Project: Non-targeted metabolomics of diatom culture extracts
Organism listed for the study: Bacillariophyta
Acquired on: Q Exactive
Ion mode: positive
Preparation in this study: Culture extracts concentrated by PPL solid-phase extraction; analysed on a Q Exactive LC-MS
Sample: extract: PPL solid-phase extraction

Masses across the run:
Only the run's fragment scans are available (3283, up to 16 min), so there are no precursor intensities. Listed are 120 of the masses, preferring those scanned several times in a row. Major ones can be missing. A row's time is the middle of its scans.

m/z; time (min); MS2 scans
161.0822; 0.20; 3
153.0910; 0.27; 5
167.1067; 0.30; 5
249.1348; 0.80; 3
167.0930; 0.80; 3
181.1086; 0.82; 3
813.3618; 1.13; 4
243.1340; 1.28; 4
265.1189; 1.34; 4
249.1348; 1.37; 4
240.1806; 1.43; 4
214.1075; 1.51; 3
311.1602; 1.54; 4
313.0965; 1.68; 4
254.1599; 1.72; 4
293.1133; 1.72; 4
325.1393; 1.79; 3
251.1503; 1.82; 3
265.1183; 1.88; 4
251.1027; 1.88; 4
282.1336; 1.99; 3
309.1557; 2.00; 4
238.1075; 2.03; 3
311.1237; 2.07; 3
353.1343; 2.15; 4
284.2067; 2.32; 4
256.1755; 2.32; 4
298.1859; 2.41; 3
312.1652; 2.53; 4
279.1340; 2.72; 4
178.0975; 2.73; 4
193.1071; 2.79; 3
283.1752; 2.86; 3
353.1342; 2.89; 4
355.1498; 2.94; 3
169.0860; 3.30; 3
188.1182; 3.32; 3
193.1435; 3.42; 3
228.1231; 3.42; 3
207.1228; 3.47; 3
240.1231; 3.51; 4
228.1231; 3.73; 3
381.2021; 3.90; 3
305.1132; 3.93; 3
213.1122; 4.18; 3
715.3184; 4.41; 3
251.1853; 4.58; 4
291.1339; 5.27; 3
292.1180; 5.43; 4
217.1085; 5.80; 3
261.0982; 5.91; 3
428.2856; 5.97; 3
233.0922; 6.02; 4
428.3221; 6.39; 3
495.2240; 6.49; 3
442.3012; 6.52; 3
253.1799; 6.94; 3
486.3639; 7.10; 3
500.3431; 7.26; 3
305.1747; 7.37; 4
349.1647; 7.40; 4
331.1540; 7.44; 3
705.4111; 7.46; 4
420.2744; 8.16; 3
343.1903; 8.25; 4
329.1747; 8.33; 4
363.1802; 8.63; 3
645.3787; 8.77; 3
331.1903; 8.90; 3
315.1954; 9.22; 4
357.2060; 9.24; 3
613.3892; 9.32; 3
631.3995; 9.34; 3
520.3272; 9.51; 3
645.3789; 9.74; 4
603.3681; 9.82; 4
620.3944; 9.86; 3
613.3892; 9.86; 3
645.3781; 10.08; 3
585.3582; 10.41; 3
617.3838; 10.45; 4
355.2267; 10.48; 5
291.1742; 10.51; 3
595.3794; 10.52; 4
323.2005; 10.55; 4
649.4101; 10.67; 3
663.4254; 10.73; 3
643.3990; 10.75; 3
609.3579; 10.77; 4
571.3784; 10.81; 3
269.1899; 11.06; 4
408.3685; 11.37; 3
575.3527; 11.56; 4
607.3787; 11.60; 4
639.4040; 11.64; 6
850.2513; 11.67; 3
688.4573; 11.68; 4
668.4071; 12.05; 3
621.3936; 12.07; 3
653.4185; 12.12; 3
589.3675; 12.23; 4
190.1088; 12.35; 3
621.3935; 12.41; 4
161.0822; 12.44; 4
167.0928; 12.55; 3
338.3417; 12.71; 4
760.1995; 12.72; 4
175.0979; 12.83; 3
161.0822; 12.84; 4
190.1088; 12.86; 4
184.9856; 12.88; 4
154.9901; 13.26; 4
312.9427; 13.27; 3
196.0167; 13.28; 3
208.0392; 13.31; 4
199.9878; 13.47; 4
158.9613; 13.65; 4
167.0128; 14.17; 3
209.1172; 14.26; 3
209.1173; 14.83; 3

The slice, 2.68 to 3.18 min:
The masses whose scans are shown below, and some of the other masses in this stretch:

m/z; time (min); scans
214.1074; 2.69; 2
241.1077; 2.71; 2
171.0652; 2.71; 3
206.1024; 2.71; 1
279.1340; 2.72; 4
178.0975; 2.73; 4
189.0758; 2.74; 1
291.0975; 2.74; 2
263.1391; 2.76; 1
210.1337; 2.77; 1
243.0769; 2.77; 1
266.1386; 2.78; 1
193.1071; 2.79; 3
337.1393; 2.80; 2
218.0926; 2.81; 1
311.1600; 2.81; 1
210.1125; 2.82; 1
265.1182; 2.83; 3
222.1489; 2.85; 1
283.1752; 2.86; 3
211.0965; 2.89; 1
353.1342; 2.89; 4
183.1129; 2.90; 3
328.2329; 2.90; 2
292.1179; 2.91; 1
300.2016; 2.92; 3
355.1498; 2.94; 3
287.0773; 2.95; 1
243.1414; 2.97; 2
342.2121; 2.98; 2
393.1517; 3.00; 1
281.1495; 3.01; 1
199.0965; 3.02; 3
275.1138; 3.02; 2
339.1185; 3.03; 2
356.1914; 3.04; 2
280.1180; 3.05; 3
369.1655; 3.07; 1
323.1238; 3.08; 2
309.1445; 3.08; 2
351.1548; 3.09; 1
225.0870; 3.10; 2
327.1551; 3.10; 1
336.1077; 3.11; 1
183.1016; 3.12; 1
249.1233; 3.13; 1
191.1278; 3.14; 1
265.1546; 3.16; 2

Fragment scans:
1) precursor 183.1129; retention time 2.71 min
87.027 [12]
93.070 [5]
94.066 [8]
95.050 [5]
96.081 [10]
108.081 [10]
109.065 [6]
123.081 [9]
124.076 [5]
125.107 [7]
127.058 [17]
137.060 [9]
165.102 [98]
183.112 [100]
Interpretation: Composition C9H15N2O2+; not identified further.
Peak assignments:
  93.070 = C7H9+ loss of C2H6N2O2
  94.066 = C6H8N+ loss of C3H7NO2
  95.050 = C6H7O+ loss of C3H8N2O
  96.081 = C6H10N+ loss of C3H5NO2
  108.081 = C7H10N+ loss of C2H5NO2
  109.065 = C7H9O+ loss of C2H6N2O
  124.076 = C7H10NO+ loss of C2H5NO
  125.107 = C7H13N2+ loss of C2H2O2
  137.060 = C8H9O2+ loss of CH6N2
  165.102 = C9H13N2O+ loss of H2O
  183.112 = C9H15N2O2+ (precursor)

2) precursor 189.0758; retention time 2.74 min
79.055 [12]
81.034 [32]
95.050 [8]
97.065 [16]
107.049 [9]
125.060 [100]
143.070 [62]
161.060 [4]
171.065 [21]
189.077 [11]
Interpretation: Composition C8H13O5+; not identified further.
Peak assignments:
  79.055 = C6H7+
  81.034 = C5H5O+
  95.050 = C6H7O+ loss of C2H6O4
  97.065 = C6H9O+ loss of C2H4O4
  107.049 = C7H7O+
  125.060 = C7H9O2+ loss of CH2O2 + H2O
  143.070 = C7H11O3+ loss of CH2O2
  171.065 = C8H11O4+ loss of H2O
  189.077 = C8H13O5+ (precursor)

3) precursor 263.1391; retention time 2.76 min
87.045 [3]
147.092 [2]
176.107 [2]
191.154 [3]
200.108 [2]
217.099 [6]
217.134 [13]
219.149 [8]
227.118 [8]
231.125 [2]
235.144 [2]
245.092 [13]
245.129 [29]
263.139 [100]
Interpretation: Composition C14H19N2O3+; not identified further.
Peak assignments:
  87.045 = C4H7O2+
  147.092 = C9H11N2+
  176.107 = C11H14NO+ loss of C3H5NO2
  191.154 = C12H19N2+ loss of C2O3
  200.108 = C13H14NO+ loss of CH5NO2
  217.134 = C13H17N2O+ loss of CH2O2
  219.149 = C13H19N2O+ loss of CO2
  227.118 = C14H15N2O+ loss of 2 H2O
  235.144 = C13H19N2O2+ loss of CO
  245.129 = C14H17N2O2+ loss of H2O
  263.139 = C14H19N2O3+ (precursor)

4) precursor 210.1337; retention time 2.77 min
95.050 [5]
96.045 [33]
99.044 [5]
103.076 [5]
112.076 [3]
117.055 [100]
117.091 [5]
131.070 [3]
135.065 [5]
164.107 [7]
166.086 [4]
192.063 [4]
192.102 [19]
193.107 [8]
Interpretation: Composition C8H20NO5+; not identified further.
Peak assignments:
  95.050 = C6H7O+
  99.044 = C5H7O2+
  103.076 = C5H11O2+
  117.055 = C5H9O3+
  117.091 = C6H13O2+ loss of C2H7NO3

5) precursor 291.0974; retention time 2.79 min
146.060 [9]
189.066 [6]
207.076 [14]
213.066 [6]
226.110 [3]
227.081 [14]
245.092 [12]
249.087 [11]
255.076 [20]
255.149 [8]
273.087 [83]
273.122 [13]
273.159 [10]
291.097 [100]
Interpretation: C14H15N2O5+; most likely C14H14N2O5 as [M+H]+. No structure assigned.
Peak assignments:
  146.060 = C9H8NO+
  189.066 = C10H9N2O2+
  207.076 = C10H11N2O3+ loss of C4H4O2
  213.066 = C12H9N2O2+ loss of C2H6O3
  227.081 = C13H11N2O2+ loss of CH2O2 + H2O
  245.092 = C13H13N2O3+ loss of CH2O2
  249.087 = C12H13N2O4+ loss of C2H2O
  255.076 = C14H11N2O3+ loss of 2 H2O
  273.087 = C14H13N2O4+ loss of H2O
  291.097 = C14H15N2O5+ (precursor)

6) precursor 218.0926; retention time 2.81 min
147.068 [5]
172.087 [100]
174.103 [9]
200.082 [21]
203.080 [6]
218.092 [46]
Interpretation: C11H12N3O2+; most likely C11H11N3O2 as [M+H]+. No structure assigned.
Peak assignments:
  172.087 = C10H10N3+ loss of CH2O2
  174.103 = C10H12N3+ loss of CO2
  200.082 = C11H10N3O+ loss of H2O
  218.092 = C11H12N3O2+ (precursor)

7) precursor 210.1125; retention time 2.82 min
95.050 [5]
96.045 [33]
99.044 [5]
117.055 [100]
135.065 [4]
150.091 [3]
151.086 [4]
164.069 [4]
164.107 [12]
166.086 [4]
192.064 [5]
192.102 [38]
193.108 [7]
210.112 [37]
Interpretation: Composition C11H16NO3+; not identified further.
Peak assignments:
  95.050 = C6H7O+
  96.045 = C5H6NO+
  99.044 = C5H7O2+
  117.055 = C5H9O3+ loss of C6H7N
  164.107 = C10H14NO+ loss of CH2O2
  192.102 = C11H14NO2+ loss of H2O
  210.112 = C11H16NO3+ (precursor)

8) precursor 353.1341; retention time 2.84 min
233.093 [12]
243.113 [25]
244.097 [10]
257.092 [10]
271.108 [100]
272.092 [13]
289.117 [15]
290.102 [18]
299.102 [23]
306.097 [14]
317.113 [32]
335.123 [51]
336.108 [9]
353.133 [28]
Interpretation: C16H21N2O7+; most likely C16H20N2O7 as [M+H]+. No structure assigned.
Peak assignments:
  233.093 = C12H13N2O3+
  243.113 = C14H15N2O2+
  244.097 = C14H14NO3+
  257.092 = C14H13N2O3+
  271.108 = C15H15N2O3+
  272.092 = C15H14NO4+
  290.102 = C15H16NO5+ loss of CH5NO2
  299.102 = C16H15N2O4+ loss of 3 H2O
  306.097 = C15H16NO6+ loss of CH5NO
  317.113 = C16H17N2O5+ loss of 2 H2O
  335.123 = C16H19N2O6+ loss of H2O
  336.108 = C16H18NO7+ loss of NH3
  353.133 = C16H21N2O7+ (precursor)

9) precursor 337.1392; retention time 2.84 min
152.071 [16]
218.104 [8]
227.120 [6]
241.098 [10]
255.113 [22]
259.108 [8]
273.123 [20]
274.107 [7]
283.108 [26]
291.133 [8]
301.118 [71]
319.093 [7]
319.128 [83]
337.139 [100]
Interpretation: C16H21N2O6+; most likely C16H20N2O6 as [M+H]+. No structure assigned.
Peak assignments:
  152.071 = C8H10NO2+
  218.104 = C12H14N2O2+•
  241.098 = C14H13N2O2+
  255.113 = C15H15N2O2+
  259.108 = C14H15N2O3+ loss of C2H6O3
  273.123 = C15H17N2O3+ loss of CH2O2 + H2O
  274.107 = C15H16NO4+ loss of CH5NO2
  283.108 = C16H15N2O3+ loss of 3 H2O
  301.118 = C16H17N2O4+ loss of 2 H2O
  319.128 = C16H19N2O5+ loss of H2O
  337.139 = C16H21N2O6+ (precursor)

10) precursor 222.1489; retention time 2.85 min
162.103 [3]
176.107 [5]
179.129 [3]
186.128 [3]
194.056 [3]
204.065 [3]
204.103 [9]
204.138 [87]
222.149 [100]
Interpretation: Composition C13H20NO2+; not identified further.
Peak assignments:
  176.107 = C11H14NO+ loss of C2H6O
  204.138 = C13H18NO+ loss of H2O
  222.149 = C13H20NO2+ (precursor)

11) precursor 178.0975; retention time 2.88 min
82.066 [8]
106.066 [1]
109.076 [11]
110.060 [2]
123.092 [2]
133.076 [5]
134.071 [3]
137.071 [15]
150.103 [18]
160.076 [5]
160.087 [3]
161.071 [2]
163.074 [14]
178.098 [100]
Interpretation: Composition C9H12N3O+; not identified further.
Peak assignments:
  82.066 = C5H8N+ loss of C4H4N2O
  106.066 = C7H8N+ loss of C2H4N2O
  109.076 = C6H9N2+ loss of C3H3NO
  110.060 = C6H8NO+ loss of C3H4N2
  133.076 = C8H9N2+ loss of CH3NO
  134.071 = C7H8N3+ loss of C2H4O
  137.071 = C7H9N2O+ loss of C2H3N
  150.103 = C8H12N3+ loss of CO
  160.087 = C9H10N3+ loss of H2O
  161.071 = C9H9N2O+ loss of NH3
  163.074 = C8H9N3O+•
  178.098 = C9H12N3O+ (precursor)

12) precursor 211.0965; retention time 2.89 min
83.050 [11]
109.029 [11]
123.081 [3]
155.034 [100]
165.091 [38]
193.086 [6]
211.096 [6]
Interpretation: C11H15O4+; most likely C11H14O4 as [M+H]+. No structure assigned.
Peak assignments:
  83.050 = C5H7O+
  109.029 = C6H5O2+
  155.034 = C7H7O4+ loss of C4H8
  165.091 = C10H13O2+ loss of CH2O2
  193.086 = C11H13O3+ loss of H2O
  211.096 = C11H15O4+ (precursor)

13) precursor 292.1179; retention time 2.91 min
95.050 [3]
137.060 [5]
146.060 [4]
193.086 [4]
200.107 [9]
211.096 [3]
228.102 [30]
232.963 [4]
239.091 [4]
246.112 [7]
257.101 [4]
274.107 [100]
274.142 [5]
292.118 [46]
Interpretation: Composition C15H18NO5+; not identified further.
Peak assignments:
  137.060 = C8H9O2+
  146.060 = C9H8NO+
  200.107 = C13H14NO+ loss of C2H4O4
  228.102 = C14H14NO2+ loss of CH2O2 + H2O
  274.107 = C15H16NO4+ loss of H2O
  292.118 = C15H18NO5+ (precursor)

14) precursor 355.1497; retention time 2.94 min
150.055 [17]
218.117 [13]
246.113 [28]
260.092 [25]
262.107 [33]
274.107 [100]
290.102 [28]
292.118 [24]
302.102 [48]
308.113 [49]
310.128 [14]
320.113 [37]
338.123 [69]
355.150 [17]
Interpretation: Composition C16H23N2O7+; not identified further.
Peak assignments:
  150.055 = C8H8NO2+
  218.117 = C13H16NO2+
  246.113 = C14H16NO3+
  260.092 = C14H14NO4+
  262.107 = C14H16NO4+ loss of C2H7NO3
  274.107 = C15H16NO4+
  290.102 = C15H16NO5+
  292.118 = C15H18NO5+ loss of CH5NO2
  302.102 = C16H16NO5+ loss of 2 H2O + NH3
  308.113 = C15H18NO6+ loss of CH5NO
  310.128 = C15H20NO6+ loss of CH3NO
  320.113 = C16H18NO6+ loss of H2O + NH3
  338.123 = C16H20NO7+ loss of NH3
  355.150 = C16H23N2O7+ (precursor)

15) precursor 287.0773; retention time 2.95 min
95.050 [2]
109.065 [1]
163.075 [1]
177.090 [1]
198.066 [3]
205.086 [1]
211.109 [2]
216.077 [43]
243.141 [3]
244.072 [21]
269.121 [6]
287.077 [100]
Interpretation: C13H11N4O4+; most likely C13H10N4O4 as [M+H]+. No structure assigned.
Peak assignments:
  198.066 = C11H8N3O+ loss of C2H3NO3
  216.077 = C11H10N3O2+ loss of C2HNO2
  244.072 = C12H10N3O3+ loss of HNCO
  287.077 = C13H11N4O4+ (precursor)

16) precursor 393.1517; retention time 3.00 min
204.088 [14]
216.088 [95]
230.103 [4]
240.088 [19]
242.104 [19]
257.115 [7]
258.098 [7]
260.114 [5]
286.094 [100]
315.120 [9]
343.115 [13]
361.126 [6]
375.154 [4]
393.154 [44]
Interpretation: Tentative composition C16H21N6O6+.
Candidates for C16H20N6O6 [M+H]+, with the chance of each:
  COC(=O)NC(C(=O)OC)C(O)Cc1c(C)nc2n(C)c3nc[nH]c3c(=O)n12 (0.25)
  COC(Cc1c(C)nc2n(C)c3nc[nH]c3c(=O)n12)C(NC(=O)CO)C(=O)O (in silico) (0.03)
  none of these (0.72)
Peak assignments:
  204.088 = C9H10N5O+
  216.088 = C10H10N5O+
  240.088 = C12H10N5O+
  257.115 = C12H13N6O+
  258.098 = C12H12N5O2+
  260.114 = C12H14N5O2+
  286.094 = C13H12N5O3+
  315.120 = C14H15N6O3+ loss of C2H6O3
  343.115 = C15H15N6O4+
  361.126 = C15H17N6O5+ loss of CH4O
  393.154 = C16H21N6O6+ (precursor)

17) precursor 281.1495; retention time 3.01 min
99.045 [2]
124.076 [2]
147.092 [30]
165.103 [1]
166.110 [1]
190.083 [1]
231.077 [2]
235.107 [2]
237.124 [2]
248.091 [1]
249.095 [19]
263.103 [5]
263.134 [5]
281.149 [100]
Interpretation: C14H21N2O4+; most likely C14H20N2O4 as [M+H]+. No structure assigned.
Candidates for C14H20N2O4 [M+H]+, with the chance of each:
  Cc1cc2ncn(CC(O)C(O)C(O)CO)c2cc1C (in silico) (0.19)
  none of these (0.81)
Peak assignments:
  99.045 = C5H7O2+
  124.076 = C7H10NO+
  147.092 = C9H11N2+
  165.103 = C9H13N2O+
  235.107 = C12H15N2O3+ loss of C2H6O
  237.124 = C12H17N2O3+ loss of C2H4O
  281.149 = C14H21N2O4+ (precursor)

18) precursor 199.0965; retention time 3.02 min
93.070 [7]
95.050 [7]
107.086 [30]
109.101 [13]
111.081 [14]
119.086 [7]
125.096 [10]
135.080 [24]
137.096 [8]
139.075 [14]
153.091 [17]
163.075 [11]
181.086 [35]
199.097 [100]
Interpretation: C10H15O4+; most likely C10H14O4 as [M+H]+. No structure assigned.
Peak assignments:
  93.070 = C7H9+
  95.050 = C6H7O+
  107.086 = C8H11+ loss of C2H4O4
  109.101 = C8H13+ loss of C2H2O4
  111.081 = C7H11O+ loss of C3H4O3
  119.086 = C9H11+ loss of CH4O4
  125.096 = C8H13O+ loss of C2H2O3
  137.096 = C9H13O+ loss of CH2O3
  139.075 = C8H11O2+ loss of C2H4O2
  153.091 = C9H13O2+ loss of CH2O2
  163.075 = C10H11O2+ loss of 2 H2O
  181.086 = C10H13O3+ loss of H2O
  199.097 = C10H15O4+ (precursor)

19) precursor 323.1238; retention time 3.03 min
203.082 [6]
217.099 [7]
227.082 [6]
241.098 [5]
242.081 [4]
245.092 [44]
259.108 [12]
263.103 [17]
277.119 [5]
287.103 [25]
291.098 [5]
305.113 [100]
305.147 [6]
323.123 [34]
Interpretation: C15H19N2O6+; most likely C15H18N2O6 as [M+H]+. No structure assigned.
Peak assignments:
  203.082 = C11H11N2O2+
  227.082 = C13H11N2O2+
  242.081 = C14H12NO3+
  245.092 = C13H13N2O3+ loss of C2H6O3
  259.108 = C14H15N2O3+ loss of CH2O2 + H2O
  263.103 = C13H15N2O4+ loss of C2H4O2
  277.119 = C14H17N2O4+ loss of CH2O2
  287.103 = C15H15N2O4+ loss of 2 H2O
  291.098 = C14H15N2O5+ loss of CH4O
  305.113 = C15H17N2O5+ loss of H2O
  323.123 = C15H19N2O6+ (precursor)

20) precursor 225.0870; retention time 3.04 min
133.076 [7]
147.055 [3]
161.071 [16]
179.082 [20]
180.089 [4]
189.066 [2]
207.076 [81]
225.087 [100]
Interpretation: C10H13N2O4+; most likely C10H12N2O4 as [M+H]+. No structure assigned.
Candidates for C10H12N2O4 [M+H]+, with the chance of each:
  3-[5-(2-carboxyethyl)pyrazin-2-yl]propanoic acid, O=C(O)CCc1cnc(CCC(=O)O)cn1 (0.28)
  none of these (0.72)
Peak assignments:
  133.076 = C8H9N2+ loss of C2H4O4
  161.071 = C9H9N2O+ loss of CH2O2 + H2O
  179.082 = C9H11N2O2+ loss of CH2O2
  207.076 = C10H11N2O3+ loss of H2O
  225.087 = C10H13N2O4+ (precursor)

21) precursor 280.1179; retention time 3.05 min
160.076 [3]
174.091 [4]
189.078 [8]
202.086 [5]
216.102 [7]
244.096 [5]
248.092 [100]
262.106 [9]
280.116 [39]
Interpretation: Composition C14H18NO5+; not identified further.
Peak assignments:
  202.086 = C12H12NO2+ loss of C2H6O3
  216.102 = C13H14NO2+ loss of CH2O2 + H2O
  244.096 = C14H14NO3+ loss of 2 H2O
  248.092 = C13H14NO4+ loss of CH4O
  280.116 = C14H18NO5+ (precursor)

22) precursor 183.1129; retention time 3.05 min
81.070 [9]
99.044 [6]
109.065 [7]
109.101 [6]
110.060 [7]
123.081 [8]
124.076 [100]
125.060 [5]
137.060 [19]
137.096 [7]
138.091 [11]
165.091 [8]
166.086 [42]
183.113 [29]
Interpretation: C9H15N2O2+; most likely C9H14N2O2 as [M+H]+. No structure assigned.
Peak assignments:
  81.070 = C6H9+
  99.044 = C5H7O2+ loss of C4H8N2
  109.065 = C7H9O+ loss of C2H6N2O
  109.101 = C8H13+ loss of CH2N2O2
  110.060 = C6H8NO+ loss of C3H7NO
  124.076 = C7H10NO+ loss of C2H5NO
  125.060 = C7H9O2+ loss of C2H6N2
  137.060 = C8H9O2+ loss of CH6N2
  138.091 = C8H12NO+ loss of CH3NO
  166.086 = C9H12NO2+ loss of NH3
  183.113 = C9H15N2O2+ (precursor)

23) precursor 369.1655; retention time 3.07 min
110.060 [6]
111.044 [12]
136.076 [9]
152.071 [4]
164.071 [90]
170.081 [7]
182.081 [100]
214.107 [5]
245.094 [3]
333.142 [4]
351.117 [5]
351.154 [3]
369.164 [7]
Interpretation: Tentative composition C17H25N2O7+. Another ion of the same compound would help confirm this.
Peak assignments:
  110.060 = C6H8NO+
  111.044 = C6H7O2+
  136.076 = C8H10NO+
  152.071 = C8H10NO2+
  164.071 = C9H10NO2+
  170.081 = C8H12NO3+
  182.081 = C9H12NO3+
  214.107 = C10H16NO4+
  369.164 = C17H25N2O7+ (precursor)

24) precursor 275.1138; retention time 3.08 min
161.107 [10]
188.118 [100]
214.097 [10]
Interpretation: Tentative composition C13H15N4O3+.
Peak assignments:
  161.107 = C10H13N2+
  188.118 = C11H14N3+ loss of C2HNO3
  214.097 = C12H12N3O+ loss of CH3NO2

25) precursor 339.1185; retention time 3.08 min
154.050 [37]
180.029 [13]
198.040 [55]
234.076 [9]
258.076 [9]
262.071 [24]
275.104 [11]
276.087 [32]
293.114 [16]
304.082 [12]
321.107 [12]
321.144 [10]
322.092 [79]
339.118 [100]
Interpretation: C15H19N2O7+; most likely C15H18N2O7 as [M+H]+. No structure assigned.
Peak assignments:
  154.050 = C7H8NO3+
  180.029 = C8H6NO4+
  198.040 = C8H8NO5+
  234.076 = C12H12NO4+
  258.076 = C14H12NO4+
  262.071 = C13H12NO5+ loss of C2H7NO2
  276.087 = C14H14NO5+ loss of CH5NO2
  293.114 = C14H17N2O5+ loss of CH2O2
  304.082 = C15H14NO6+ loss of H2O + NH3
  322.092 = C15H16NO7+ loss of NH3
  339.118 = C15H19N2O7+ (precursor)

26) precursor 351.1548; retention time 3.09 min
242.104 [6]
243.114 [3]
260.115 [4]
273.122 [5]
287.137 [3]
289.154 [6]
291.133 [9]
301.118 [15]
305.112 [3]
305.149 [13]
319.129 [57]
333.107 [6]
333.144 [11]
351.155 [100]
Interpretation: Tentative composition C17H23N2O6+.
Peak assignments:
  242.104 = C14H14N2O2+•
  289.154 = C16H21N2O3+ loss of CH2O3
  291.133 = C15H19N2O4+ loss of C2H4O2
  301.118 = C16H17N2O4+
  305.149 = C16H21N2O4+ loss of CH2O2
  319.129 = C16H19N2O5+ loss of CH4O
  333.144 = C17H21N2O5+ loss of H2O
  351.155 = C17H23N2O6+ (precursor)

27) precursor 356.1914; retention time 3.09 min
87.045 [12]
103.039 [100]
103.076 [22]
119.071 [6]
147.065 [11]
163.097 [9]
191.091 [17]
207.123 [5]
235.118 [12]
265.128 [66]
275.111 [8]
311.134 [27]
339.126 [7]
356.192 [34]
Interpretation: Tentative composition C14H30NO9+.
Peak assignments:
  87.045 = C4H7O2+
  103.039 = C4H7O3+
  103.076 = C5H11O2+
  119.071 = C5H11O3+
  147.065 = C6H11O4+
  163.097 = C7H15O4+
  191.091 = C8H15O5+
  207.123 = C9H19O5+
  235.118 = C10H19O6+
  265.128 = C11H21O7+ loss of C3H9NO2
  311.134 = C12H23O9+ loss of C2H7N
  356.192 = C14H30NO9+ (precursor)

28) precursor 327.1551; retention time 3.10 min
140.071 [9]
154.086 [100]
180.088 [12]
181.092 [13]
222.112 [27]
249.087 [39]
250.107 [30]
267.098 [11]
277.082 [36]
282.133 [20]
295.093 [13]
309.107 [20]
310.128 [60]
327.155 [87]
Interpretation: Tentative composition C15H23N2O6+.
Peak assignments:
  140.071 = C7H10NO2+
  154.086 = C8H12NO2+
  222.112 = C12H16NO3+
  249.087 = C12H13N2O4+
  250.107 = C13H16NO4+ loss of C2H7NO2
  267.098 = C12H15N2O5+ loss of C3H8O
  282.133 = C14H20NO5+ loss of CH3NO
  310.128 = C15H20NO6+ loss of NH3
  327.155 = C15H23N2O6+ (precursor)

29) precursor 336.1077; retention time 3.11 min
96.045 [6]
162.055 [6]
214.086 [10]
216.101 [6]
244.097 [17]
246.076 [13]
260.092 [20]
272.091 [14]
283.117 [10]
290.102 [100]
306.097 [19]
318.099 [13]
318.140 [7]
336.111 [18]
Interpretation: Tentative composition C16H18NO7+.
Peak assignments:
  96.045 = C5H6NO+
  162.055 = C9H8NO2+
  214.086 = C13H12NO2+
  216.101 = C13H14NO2+
  244.097 = C14H14NO3+ loss of C2H4O4
  246.076 = C13H12NO4+ loss of C3H6O3
  260.092 = C14H14NO4+ loss of C2H4O3
  290.102 = C15H16NO5+ loss of CH2O2
  306.097 = C15H16NO6+ loss of CH2O
  336.111 = C16H18NO7+ (precursor)

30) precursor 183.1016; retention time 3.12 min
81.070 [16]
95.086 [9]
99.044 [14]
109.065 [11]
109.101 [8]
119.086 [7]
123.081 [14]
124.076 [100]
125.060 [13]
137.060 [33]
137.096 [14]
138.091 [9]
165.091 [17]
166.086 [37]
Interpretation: Tentative composition C10H15O3+. This spectrum alone may not be enough to confirm it.

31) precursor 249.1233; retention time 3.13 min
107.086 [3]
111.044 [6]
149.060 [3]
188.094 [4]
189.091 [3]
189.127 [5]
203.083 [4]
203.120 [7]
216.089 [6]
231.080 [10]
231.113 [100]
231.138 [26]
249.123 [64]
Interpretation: Composition C13H17N2O3+; not identified further.
Candidates for C13H16N2O3 [M+H]+, with the chance of each:
  CC1=C(N2CC2)C(=O)C(CCO)=C(N2CC2)C1=O (0.05)
  Cc1c(CO)c2c(n1C)C(=O)C=C(N(C)C)C2=O (0.05)
  none of these (0.90)
Peak assignments:
  111.044 = C6H7O2+
  231.113 = C13H15N2O2+ loss of H2O
  249.123 = C13H17N2O3+ (precursor)

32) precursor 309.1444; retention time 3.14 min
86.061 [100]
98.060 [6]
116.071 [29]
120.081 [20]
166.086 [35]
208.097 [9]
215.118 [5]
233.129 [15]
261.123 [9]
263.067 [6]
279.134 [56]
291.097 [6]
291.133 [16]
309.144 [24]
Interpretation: C15H21N2O5+; most likely C15H20N2O5 as [M+H]+. No structure assigned.
Peak assignments:
  86.061 = C4H8NO+
  98.060 = C5H8NO+
  116.071 = C5H10NO2+
  120.081 = C8H10N+
  166.086 = C9H12NO2+
  208.097 = C11H14NO3+
  215.118 = C13H15N2O+ loss of C2H6O4
  233.129 = C13H17N2O2+ loss of C2H4O3
  261.123 = C14H17N2O3+ loss of CH4O2
  279.134 = C14H19N2O4+ loss of CH2O
  309.144 = C15H21N2O5+ (precursor)

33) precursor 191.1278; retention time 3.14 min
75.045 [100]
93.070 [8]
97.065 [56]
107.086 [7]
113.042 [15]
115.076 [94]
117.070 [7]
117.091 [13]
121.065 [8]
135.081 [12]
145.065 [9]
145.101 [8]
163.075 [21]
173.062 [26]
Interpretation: Composition C9H19O4+; not identified further.
Peak assignments:
  75.045 = C3H7O2+
  93.070 = C7H9+
  97.065 = C6H9O+
  107.086 = C8H11+
  115.076 = C6H11O2+ loss of C3H8O2
  117.091 = C6H13O2+ loss of C3H6O2
  121.065 = C8H9O+

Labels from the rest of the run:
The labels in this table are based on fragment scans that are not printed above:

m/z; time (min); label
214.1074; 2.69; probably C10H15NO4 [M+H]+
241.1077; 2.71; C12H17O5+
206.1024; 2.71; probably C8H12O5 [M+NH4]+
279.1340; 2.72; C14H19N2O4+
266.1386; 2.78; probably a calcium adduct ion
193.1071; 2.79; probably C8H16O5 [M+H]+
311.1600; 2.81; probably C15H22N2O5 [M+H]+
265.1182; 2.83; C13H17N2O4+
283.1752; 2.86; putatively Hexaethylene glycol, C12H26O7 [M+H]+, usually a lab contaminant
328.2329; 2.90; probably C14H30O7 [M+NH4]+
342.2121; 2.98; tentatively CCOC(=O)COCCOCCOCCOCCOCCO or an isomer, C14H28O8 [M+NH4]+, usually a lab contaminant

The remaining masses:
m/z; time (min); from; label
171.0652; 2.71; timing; probably [M+H-H2O]+ of the molecule that gives 206.1024 (C8H12O5)
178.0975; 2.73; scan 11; C9H12N3O+
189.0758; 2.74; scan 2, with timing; probably [M+H]+ of the molecule that gives 206.1024 (C8H12O5)
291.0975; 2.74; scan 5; probably C14H14N2O5 [M+H]+
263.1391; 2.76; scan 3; C14H19N2O3+
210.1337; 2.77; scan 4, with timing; probably [M+NH4]+ of the molecule that gives 193.1071 (C8H16O5)
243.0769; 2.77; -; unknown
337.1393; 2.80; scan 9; probably C16H20N2O6 [M+H]+
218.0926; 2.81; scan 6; probably C11H11N3O2 [M+H]+
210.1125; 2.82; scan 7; C11H16NO3+
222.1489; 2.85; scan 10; C13H20NO2+
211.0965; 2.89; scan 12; probably C11H14O4 [M+H]+
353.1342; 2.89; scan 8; probably C16H20N2O7 [M+H]+
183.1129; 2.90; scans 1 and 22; probably C9H14N2O2 [M+H]+
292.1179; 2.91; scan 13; C15H18NO5+
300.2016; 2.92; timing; probably [M+NH4]+ of the molecule that gives 283.1752 (putatively Hexaethylene glycol), usually a lab contaminant
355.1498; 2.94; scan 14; C16H23N2O7+
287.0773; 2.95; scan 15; probably C13H10N4O4 [M+H]+
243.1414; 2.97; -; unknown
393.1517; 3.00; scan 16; tentatively C16H21N6O6+
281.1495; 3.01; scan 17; probably C14H20N2O4 [M+H]+
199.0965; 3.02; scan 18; probably C10H14O4 [M+H]+
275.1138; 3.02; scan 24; tentatively C13H15N4O3+
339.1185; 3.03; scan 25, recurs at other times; probably C15H18N2O7 [M+H]+ (perhaps background, or a peak's tail)
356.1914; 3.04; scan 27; tentatively C14H30NO9+
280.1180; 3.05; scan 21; C14H18NO5+
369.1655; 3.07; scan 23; tentatively C17H25N2O7+
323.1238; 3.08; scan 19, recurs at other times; probably C15H18N2O6 [M+H]+ (perhaps background, or a peak's tail)
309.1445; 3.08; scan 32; probably C15H20N2O5 [M+H]+
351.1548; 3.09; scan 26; tentatively C17H23N2O6+
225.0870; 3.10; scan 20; probably C10H12N2O4 [M+H]+
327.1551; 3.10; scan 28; tentatively C15H23N2O6+
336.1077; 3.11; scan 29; tentatively C16H18NO7+
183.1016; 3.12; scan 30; tentatively C10H15O3+
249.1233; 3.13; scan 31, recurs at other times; C13H17N2O3+ (perhaps background, or a peak's tail)
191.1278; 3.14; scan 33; C9H19O4+
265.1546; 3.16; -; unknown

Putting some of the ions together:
- At 2.71 min, 3 masses probably come from one molecule, C8H12O5: 206.1024 [M+NH4]+, 189.0758 [M+H]+ and 171.0652 [M+H-H2O]+.
- At 2.79 min, 2 masses probably come from one molecule, C8H16O5: 193.1071 [M+H]+ and 210.1337 [M+NH4]+.
- At 2.86 min, 2 masses probably come from one molecule, putatively Hexaethylene glycol (C12H26O7), usually a lab contaminant: 283.1752 [M+H]+ and 300.2016 [M+NH4]+.